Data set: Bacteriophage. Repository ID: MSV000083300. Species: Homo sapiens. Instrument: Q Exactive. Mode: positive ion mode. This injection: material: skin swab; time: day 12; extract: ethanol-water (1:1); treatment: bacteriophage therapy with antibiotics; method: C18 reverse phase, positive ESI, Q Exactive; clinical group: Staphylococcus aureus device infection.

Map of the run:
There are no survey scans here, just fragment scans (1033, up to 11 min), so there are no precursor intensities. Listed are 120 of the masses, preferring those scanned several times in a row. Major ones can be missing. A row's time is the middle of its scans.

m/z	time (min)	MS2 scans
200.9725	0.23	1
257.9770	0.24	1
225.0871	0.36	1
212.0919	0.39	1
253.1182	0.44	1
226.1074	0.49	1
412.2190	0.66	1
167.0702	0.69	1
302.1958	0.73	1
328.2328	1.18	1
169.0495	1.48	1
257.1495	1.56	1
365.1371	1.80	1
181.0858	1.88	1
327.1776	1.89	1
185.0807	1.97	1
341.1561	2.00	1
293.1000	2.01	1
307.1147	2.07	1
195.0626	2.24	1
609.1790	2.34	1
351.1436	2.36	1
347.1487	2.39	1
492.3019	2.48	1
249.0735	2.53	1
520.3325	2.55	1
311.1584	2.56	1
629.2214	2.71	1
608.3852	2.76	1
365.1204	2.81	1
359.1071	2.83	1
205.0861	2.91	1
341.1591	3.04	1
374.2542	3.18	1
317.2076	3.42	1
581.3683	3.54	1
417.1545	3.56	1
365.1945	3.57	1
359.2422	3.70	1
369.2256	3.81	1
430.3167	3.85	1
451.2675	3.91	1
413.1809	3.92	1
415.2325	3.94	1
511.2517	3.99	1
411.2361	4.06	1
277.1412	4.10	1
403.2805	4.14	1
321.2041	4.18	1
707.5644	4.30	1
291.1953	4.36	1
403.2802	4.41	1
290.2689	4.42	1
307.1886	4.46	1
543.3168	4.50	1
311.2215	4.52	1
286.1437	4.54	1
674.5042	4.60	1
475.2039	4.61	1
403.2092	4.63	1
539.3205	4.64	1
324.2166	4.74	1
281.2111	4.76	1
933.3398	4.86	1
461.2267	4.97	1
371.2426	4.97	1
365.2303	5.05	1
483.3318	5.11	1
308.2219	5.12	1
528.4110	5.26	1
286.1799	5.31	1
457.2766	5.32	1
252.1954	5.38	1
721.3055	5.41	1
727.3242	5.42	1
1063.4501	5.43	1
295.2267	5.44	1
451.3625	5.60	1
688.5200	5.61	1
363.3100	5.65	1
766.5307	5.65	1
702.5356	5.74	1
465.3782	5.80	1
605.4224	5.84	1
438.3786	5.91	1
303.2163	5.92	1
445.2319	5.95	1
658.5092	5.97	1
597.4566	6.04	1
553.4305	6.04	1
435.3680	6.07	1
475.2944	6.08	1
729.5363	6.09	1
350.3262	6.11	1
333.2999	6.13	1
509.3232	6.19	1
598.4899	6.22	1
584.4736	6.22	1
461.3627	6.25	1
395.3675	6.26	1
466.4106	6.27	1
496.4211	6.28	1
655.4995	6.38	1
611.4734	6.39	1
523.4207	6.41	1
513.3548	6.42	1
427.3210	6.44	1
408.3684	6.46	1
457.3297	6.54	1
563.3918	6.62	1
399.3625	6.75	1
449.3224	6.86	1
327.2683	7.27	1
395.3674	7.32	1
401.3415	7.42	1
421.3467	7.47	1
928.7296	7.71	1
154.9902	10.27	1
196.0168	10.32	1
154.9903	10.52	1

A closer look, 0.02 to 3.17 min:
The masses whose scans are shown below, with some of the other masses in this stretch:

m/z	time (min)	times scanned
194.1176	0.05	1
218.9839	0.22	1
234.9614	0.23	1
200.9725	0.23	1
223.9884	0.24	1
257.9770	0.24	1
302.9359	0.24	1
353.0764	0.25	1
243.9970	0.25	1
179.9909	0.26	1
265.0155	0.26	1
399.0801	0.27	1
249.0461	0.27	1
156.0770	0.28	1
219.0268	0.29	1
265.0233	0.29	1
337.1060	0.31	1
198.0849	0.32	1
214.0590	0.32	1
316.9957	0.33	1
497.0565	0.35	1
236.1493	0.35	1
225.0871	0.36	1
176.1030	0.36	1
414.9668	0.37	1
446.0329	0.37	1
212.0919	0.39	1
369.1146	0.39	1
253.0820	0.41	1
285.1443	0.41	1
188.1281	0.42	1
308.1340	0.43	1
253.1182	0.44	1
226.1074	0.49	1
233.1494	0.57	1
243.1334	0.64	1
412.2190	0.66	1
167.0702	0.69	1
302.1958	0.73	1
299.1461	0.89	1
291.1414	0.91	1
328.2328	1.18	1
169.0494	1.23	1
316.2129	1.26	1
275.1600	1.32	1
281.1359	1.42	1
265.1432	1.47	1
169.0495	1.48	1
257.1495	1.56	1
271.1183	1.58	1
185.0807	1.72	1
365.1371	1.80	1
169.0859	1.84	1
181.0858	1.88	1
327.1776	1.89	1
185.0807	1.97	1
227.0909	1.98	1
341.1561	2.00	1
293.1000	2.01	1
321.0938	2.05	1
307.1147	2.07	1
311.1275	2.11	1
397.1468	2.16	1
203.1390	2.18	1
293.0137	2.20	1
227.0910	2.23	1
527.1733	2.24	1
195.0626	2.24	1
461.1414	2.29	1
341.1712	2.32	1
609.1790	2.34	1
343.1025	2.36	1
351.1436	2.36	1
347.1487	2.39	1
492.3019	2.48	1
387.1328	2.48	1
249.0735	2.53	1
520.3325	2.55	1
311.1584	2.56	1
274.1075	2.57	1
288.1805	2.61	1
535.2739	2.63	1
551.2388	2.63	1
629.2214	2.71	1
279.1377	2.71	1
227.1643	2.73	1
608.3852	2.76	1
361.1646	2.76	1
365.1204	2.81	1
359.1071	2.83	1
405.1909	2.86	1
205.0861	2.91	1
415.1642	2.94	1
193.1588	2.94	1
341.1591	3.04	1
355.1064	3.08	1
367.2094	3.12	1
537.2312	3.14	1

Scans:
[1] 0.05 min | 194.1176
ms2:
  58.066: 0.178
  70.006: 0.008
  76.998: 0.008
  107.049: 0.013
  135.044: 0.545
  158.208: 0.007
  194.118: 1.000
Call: Ion C11H16NO2+, likely [M]+ of C11H16NO2; structure open.
Fragment ions: 58.066 C3H8N+; 135.044 C8H7O2+ (loss of C3H9N); 194.118 C11H16NO2+ (precursor)
Ranked candidates for C11H16NO2 [M]+: 52% (4-carboxyphenyl)methyl-trimethylazanium, C[N+](C)(C)Cc1ccc(C(=O)O)cc1; 6% (3-carboxyphenyl)methyl-trimethylazanium, C[N+](C)(C)Cc1cccc(C(=O)O)c1; 42% not listed

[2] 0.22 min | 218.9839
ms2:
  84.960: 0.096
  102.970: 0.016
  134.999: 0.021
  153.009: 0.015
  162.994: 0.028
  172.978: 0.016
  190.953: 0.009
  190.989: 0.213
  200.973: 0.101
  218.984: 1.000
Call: Reads as calcium adduct ion (CaC8H5NO4+).

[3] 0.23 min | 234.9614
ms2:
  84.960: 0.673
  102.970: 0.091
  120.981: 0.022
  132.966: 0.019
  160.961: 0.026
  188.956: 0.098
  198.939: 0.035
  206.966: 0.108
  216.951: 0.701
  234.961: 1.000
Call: Reads as inorganic or metal-containing ion.

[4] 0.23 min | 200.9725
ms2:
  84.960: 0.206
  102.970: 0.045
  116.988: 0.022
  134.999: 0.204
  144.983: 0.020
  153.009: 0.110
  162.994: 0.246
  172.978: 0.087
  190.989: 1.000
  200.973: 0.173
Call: Reads as calcium adduct ion (CaC8H3NO3+).

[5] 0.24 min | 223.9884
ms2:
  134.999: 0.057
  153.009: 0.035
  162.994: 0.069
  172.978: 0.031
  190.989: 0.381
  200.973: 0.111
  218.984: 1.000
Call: Reads as metal adduct ion.

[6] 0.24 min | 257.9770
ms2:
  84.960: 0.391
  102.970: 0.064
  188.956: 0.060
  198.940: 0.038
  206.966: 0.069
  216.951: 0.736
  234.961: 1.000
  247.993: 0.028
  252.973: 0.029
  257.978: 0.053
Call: Reads as inorganic or metal-containing ion.

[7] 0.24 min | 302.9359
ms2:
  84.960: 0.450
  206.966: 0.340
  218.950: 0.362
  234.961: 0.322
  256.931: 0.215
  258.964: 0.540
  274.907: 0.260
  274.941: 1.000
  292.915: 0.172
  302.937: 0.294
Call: Reads as inorganic or metal-containing ion.

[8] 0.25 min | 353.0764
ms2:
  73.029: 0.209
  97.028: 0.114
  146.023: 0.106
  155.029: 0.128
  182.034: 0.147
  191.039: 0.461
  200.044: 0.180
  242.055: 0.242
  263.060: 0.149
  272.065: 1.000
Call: By mass alone: 97.028 C5H5O2+, 73.029 C3H5O2+.

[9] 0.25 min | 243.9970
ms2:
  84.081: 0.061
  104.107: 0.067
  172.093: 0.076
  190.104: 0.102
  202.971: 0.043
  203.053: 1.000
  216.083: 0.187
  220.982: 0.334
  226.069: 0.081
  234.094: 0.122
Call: Unassigned.

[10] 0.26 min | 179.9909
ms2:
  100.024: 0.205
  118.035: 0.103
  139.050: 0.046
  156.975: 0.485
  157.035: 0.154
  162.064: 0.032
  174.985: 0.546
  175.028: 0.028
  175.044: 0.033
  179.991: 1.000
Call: Reads as inorganic or metal-containing ion. A better scan would help confirm this.

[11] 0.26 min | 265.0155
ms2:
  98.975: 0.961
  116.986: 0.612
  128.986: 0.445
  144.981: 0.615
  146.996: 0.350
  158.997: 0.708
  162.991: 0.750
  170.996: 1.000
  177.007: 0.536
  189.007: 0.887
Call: Reads as calcium adduct ion (CaC12H10O3Na+).

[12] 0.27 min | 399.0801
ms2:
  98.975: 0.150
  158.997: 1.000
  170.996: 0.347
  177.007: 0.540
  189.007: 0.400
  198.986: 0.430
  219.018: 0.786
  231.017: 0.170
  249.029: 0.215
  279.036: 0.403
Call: Reads as metal adduct ion. A better scan would help confirm this.

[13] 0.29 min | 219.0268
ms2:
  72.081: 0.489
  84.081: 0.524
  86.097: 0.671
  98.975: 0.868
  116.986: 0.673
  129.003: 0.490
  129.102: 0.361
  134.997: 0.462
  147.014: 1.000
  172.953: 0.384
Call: No annotation.

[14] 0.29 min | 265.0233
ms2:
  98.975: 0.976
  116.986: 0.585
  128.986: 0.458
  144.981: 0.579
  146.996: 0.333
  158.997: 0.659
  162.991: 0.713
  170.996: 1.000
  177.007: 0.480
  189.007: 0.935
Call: Reads as calcium adduct ion (CaC7H13O8+).

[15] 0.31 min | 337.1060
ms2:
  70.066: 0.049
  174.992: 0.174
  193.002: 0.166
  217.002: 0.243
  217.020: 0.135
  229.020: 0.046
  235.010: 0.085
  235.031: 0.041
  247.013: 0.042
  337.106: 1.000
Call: By mass alone: 70.066 C4H8N+.

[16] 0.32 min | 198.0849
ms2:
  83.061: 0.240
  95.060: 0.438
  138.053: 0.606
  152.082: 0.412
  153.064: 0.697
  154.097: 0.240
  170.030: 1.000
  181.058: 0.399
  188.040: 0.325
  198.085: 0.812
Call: Precursor loses NH3 to 181.058, CH3NO to 153.064. By mass alone: 83.061 C4H7N2+.

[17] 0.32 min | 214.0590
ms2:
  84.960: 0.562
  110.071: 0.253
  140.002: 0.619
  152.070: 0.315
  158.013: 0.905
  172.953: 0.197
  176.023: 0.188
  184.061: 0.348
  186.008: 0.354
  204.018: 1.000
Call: Tentative composition C6H13KN3O3+. Another ion of the same compound would help confirm this.

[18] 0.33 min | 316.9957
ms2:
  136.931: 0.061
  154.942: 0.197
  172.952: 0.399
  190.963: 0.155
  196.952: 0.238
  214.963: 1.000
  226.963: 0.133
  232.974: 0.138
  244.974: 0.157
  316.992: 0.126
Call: Reads as inorganic or metal-containing ion.

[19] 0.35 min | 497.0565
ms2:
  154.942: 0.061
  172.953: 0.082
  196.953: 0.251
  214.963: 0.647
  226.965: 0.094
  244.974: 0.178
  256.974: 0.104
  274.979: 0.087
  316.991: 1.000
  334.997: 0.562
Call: Reads as inorganic or metal-containing ion.

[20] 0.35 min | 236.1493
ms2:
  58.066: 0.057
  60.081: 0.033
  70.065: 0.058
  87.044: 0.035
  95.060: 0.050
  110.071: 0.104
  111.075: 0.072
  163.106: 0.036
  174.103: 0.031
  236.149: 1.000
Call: Tentative composition C10H22NO5+. A better scan would help confirm this.

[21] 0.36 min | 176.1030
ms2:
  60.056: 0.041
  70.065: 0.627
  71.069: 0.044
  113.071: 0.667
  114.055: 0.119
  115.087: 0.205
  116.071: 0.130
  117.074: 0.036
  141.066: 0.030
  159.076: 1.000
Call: Citrulline, C6H13N3O3, [M+H]+, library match (level 2). SMILES NC(=O)NCCCC(N)C(=O)O.
Fragment ions: 70.065 C4H8N+; 113.071 C5H9N2O+ (loss of CH5NO2); 114.055 C5H8NO2+ (loss of CH6N2O); 115.087 C5H11N2O+ (loss of CH3NO2); 116.071 C5H10NO2+ (loss of CH4N2O); 141.066 C6H9N2O2+ (loss of H2O + NH3); 159.076 C6H11N2O3+ (loss of NH3)

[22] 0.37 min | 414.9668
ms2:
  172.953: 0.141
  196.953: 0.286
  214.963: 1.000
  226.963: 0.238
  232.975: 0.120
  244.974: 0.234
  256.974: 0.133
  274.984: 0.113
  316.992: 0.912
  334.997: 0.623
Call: Reads as inorganic or metal-containing ion.

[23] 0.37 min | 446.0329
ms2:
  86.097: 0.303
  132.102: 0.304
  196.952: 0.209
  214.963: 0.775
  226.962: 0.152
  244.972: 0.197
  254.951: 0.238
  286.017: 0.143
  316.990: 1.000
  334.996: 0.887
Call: Precursor loses C5H7NO3 to 316.990. By mass alone: 132.102 C6H14NO2+, 86.097 C5H12N+.

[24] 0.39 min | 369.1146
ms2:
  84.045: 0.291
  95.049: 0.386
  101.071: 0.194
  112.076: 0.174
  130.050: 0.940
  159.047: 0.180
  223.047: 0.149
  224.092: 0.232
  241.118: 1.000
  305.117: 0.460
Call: Tentative composition C13H25N2O6S2+.
Fragment ions: 84.045 C4H6NO+; 95.049 C6H7O+; 101.071 C4H9N2O+; 112.076 C6H10NO+; 130.050 C5H8NO3+; 159.047 C7H11O2S+; 223.047 C8H15O3S2+; 224.092 C11H14NO4+; 241.118 C11H17N2O4+; 305.117 C12H21N2O5S+ (loss of CH4OS)

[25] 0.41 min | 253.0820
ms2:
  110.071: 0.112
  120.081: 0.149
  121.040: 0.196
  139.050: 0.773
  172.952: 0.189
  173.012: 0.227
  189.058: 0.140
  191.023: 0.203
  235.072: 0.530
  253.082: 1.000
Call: Tentative composition C11H13N2O5+.
Fragment ions: 120.081 C8H10N+; 121.040 C6H5N2O+; 139.050 C6H7N2O2+; 235.072 C11H11N2O4+ (loss of H2O); 253.082 C11H13N2O5+ (precursor)

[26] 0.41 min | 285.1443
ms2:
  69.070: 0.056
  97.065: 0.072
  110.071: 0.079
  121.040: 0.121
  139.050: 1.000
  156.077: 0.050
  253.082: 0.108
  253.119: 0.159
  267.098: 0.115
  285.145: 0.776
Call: Likely Palythene, CC=CNC1=C(OC)C(=NCC(=O)O)CC(O)(CO)C1 (C13H20N2O5, [M+H]+). A better scan would help confirm this.
Fragment ions: 69.070 C5H9+; 97.065 C6H9O+; 121.040 C6H5N2O+; 139.050 C6H7N2O2+; 253.119 C12H17N2O4+ (loss of CH4O); 285.145 C13H21N2O5+ (precursor)
Ranked candidates for C13H20N2O5 [M+H]+: 89% Palythene, CC=CNC1=C(OC)C(=NCC(=O)O)CC(O)(CO)C1; 11% not listed

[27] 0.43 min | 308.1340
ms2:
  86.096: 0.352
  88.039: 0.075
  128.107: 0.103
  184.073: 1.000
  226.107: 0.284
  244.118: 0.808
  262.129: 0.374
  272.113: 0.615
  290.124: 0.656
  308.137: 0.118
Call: Precursor loses H2O to 290.124, 2 H2O to 272.113, CH2O2 to 262.129, CH2O2 + H2O to 244.118. By mass alone: 128.107 C7H14NO+, 88.039 C3H6NO2+, 86.096 C5H12N+.

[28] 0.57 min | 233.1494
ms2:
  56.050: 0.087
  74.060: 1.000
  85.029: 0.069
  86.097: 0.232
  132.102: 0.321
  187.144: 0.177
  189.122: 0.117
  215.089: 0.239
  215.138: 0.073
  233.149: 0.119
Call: Ion C10H21N2O4+, likely [M+H]+ of C10H20N2O4; structure open.
Fragment ions: 56.050 C3H6N+; 74.060 C3H8NO+; 85.029 C4H5O2+; 86.097 C5H12N+; 132.102 C6H14NO2+; 187.144 C9H19N2O2+ (loss of CH2O2); 215.138 C10H19N2O3+ (loss of H2O); 233.149 C10H21N2O4+ (precursor)

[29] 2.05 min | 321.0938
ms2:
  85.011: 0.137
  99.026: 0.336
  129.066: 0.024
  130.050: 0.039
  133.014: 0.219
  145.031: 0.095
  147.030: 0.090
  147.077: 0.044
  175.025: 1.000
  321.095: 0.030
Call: Tentative composition C14H18NaO7+. Another ion of the same compound would help confirm this.
Fragment ions: 133.014 C4H5O5+; 147.030 C5H7O5+; 175.025 C6H7O6+; 321.095 C14H18NaO7+ (precursor)

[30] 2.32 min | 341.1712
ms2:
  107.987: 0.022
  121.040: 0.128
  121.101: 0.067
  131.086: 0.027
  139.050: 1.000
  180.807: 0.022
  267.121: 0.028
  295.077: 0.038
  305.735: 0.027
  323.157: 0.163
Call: Tentative formulas, best first: C16H25N2O6+ 0.80. The first would be C16H24N2O6 as [M+H]+. Under C16H25N2O6+: fragments: 139.050 C6H7N2O2+, 121.101 C9H13+, 121.040 C6H5N2O+.

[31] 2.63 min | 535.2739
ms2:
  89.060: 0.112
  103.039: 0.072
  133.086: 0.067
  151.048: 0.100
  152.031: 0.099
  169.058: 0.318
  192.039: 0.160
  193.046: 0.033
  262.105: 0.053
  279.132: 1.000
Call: By mass alone: 133.086 C6H13O3+, 103.039 C4H7O3+, 89.060 C4H9O2+.

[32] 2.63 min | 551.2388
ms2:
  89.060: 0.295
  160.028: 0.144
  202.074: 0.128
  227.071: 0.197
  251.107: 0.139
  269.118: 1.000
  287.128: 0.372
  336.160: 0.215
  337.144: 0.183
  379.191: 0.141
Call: By mass alone: 89.060 C4H9O2+.

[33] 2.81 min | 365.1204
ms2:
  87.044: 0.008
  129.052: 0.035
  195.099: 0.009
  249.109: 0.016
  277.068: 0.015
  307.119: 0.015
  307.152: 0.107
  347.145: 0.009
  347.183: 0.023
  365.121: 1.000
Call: Ion C16H22NaO8+, likely [M+Na]+ of C16H22O8; structure open.

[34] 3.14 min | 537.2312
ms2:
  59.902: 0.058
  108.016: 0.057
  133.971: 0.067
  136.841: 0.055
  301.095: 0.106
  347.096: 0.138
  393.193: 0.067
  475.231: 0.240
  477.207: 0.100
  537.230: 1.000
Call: Composition C25H38NaO11+; not identified further. A better scan would help confirm this.

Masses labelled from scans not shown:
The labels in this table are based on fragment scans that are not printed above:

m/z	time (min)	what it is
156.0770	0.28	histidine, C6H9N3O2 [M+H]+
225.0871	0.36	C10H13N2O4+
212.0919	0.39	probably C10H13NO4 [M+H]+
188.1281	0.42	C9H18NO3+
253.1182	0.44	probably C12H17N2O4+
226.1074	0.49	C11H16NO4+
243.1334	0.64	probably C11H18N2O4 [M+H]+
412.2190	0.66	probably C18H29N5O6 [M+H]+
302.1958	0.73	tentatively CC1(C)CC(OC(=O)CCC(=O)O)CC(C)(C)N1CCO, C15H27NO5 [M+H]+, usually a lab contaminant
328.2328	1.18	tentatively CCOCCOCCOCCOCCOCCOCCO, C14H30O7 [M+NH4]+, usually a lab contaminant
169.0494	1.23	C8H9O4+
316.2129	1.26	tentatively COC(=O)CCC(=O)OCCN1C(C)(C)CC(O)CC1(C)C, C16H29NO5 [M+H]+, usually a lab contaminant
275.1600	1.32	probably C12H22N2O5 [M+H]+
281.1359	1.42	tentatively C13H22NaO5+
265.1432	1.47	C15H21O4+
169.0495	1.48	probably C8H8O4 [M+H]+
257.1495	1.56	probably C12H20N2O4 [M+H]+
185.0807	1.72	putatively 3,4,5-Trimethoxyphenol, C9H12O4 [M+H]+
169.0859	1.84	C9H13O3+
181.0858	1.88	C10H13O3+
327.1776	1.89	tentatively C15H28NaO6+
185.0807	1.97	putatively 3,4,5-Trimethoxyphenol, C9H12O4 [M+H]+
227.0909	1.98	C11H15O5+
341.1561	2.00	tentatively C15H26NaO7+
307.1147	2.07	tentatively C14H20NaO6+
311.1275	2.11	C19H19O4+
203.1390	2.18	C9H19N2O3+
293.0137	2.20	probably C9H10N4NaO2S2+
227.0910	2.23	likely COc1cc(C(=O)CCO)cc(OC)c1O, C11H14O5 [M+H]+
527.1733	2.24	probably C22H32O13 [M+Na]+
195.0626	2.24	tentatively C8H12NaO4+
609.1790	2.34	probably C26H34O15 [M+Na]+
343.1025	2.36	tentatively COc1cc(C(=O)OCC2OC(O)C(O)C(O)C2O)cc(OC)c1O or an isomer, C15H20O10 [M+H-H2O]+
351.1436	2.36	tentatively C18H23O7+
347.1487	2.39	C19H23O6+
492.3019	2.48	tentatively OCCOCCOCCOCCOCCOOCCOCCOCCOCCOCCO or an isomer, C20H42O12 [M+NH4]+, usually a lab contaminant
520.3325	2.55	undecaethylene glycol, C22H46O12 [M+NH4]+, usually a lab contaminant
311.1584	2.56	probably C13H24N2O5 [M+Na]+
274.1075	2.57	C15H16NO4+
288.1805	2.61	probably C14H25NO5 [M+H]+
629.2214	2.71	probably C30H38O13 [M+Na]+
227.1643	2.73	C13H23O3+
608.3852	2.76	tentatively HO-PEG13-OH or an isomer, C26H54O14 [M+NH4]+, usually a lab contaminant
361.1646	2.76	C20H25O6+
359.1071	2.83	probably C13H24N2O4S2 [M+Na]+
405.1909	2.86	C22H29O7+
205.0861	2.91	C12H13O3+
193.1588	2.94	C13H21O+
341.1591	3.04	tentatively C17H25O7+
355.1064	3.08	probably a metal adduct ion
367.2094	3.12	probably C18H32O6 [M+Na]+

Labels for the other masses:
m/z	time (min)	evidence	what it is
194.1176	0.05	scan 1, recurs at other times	probably C11H16NO2 [M]+ (perhaps background, or a peak's tail)
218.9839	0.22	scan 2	probably a calcium adduct ion
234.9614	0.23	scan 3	probably an inorganic or metal-containing ion
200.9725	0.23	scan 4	probably a calcium adduct ion
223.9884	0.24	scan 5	probably a metal adduct ion
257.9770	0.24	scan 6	probably an inorganic or metal-containing ion
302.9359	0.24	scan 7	probably an inorganic or metal-containing ion
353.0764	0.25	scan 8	no label
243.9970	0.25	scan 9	no label
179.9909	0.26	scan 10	probably an inorganic or metal-containing ion
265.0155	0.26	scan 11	probably a calcium adduct ion
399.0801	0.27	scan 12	probably a metal adduct ion
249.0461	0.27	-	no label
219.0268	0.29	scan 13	no label
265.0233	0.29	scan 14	probably a calcium adduct ion
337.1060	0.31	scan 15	no label
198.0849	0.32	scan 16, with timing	probably [M+Na]+ of the molecule that gives 176.1030 (putatively Citrulline)
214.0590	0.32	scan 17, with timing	probably [M+K]+ of the molecule that gives 176.1030 (putatively Citrulline)
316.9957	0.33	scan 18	probably an inorganic or metal-containing ion
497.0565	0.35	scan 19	probably an inorganic or metal-containing ion
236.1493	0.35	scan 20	tentatively C10H22NO5+
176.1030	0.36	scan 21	putatively Citrulline, C6H13N3O3 [M+H]+
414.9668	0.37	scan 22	probably an inorganic or metal-containing ion
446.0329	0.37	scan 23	no label
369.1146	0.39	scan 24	tentatively C13H25N2O6S2+
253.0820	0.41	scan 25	tentatively C11H13N2O5+
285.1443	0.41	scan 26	likely Palythene, C13H20N2O5 [M+H]+
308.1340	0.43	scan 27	no label
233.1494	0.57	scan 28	probably C10H20N2O4 [M+H]+
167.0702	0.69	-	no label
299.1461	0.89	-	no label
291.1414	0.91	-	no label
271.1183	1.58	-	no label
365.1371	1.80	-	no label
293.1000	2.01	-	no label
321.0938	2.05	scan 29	tentatively C14H18NaO7+
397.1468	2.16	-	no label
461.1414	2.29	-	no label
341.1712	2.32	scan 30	no label
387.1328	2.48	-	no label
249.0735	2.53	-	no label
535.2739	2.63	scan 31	no label
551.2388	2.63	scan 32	no label
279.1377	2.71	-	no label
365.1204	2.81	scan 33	probably C16H22O8 [M+Na]+
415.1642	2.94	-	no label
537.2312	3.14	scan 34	probably C25H38NaO11+

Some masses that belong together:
- At 0.36 min, 3 masses probably come from one molecule, putatively Citrulline (C6H13N3O3): 176.1030 [M+H]+, 198.0849 [M+Na]+ and 214.0590 [M+K]+.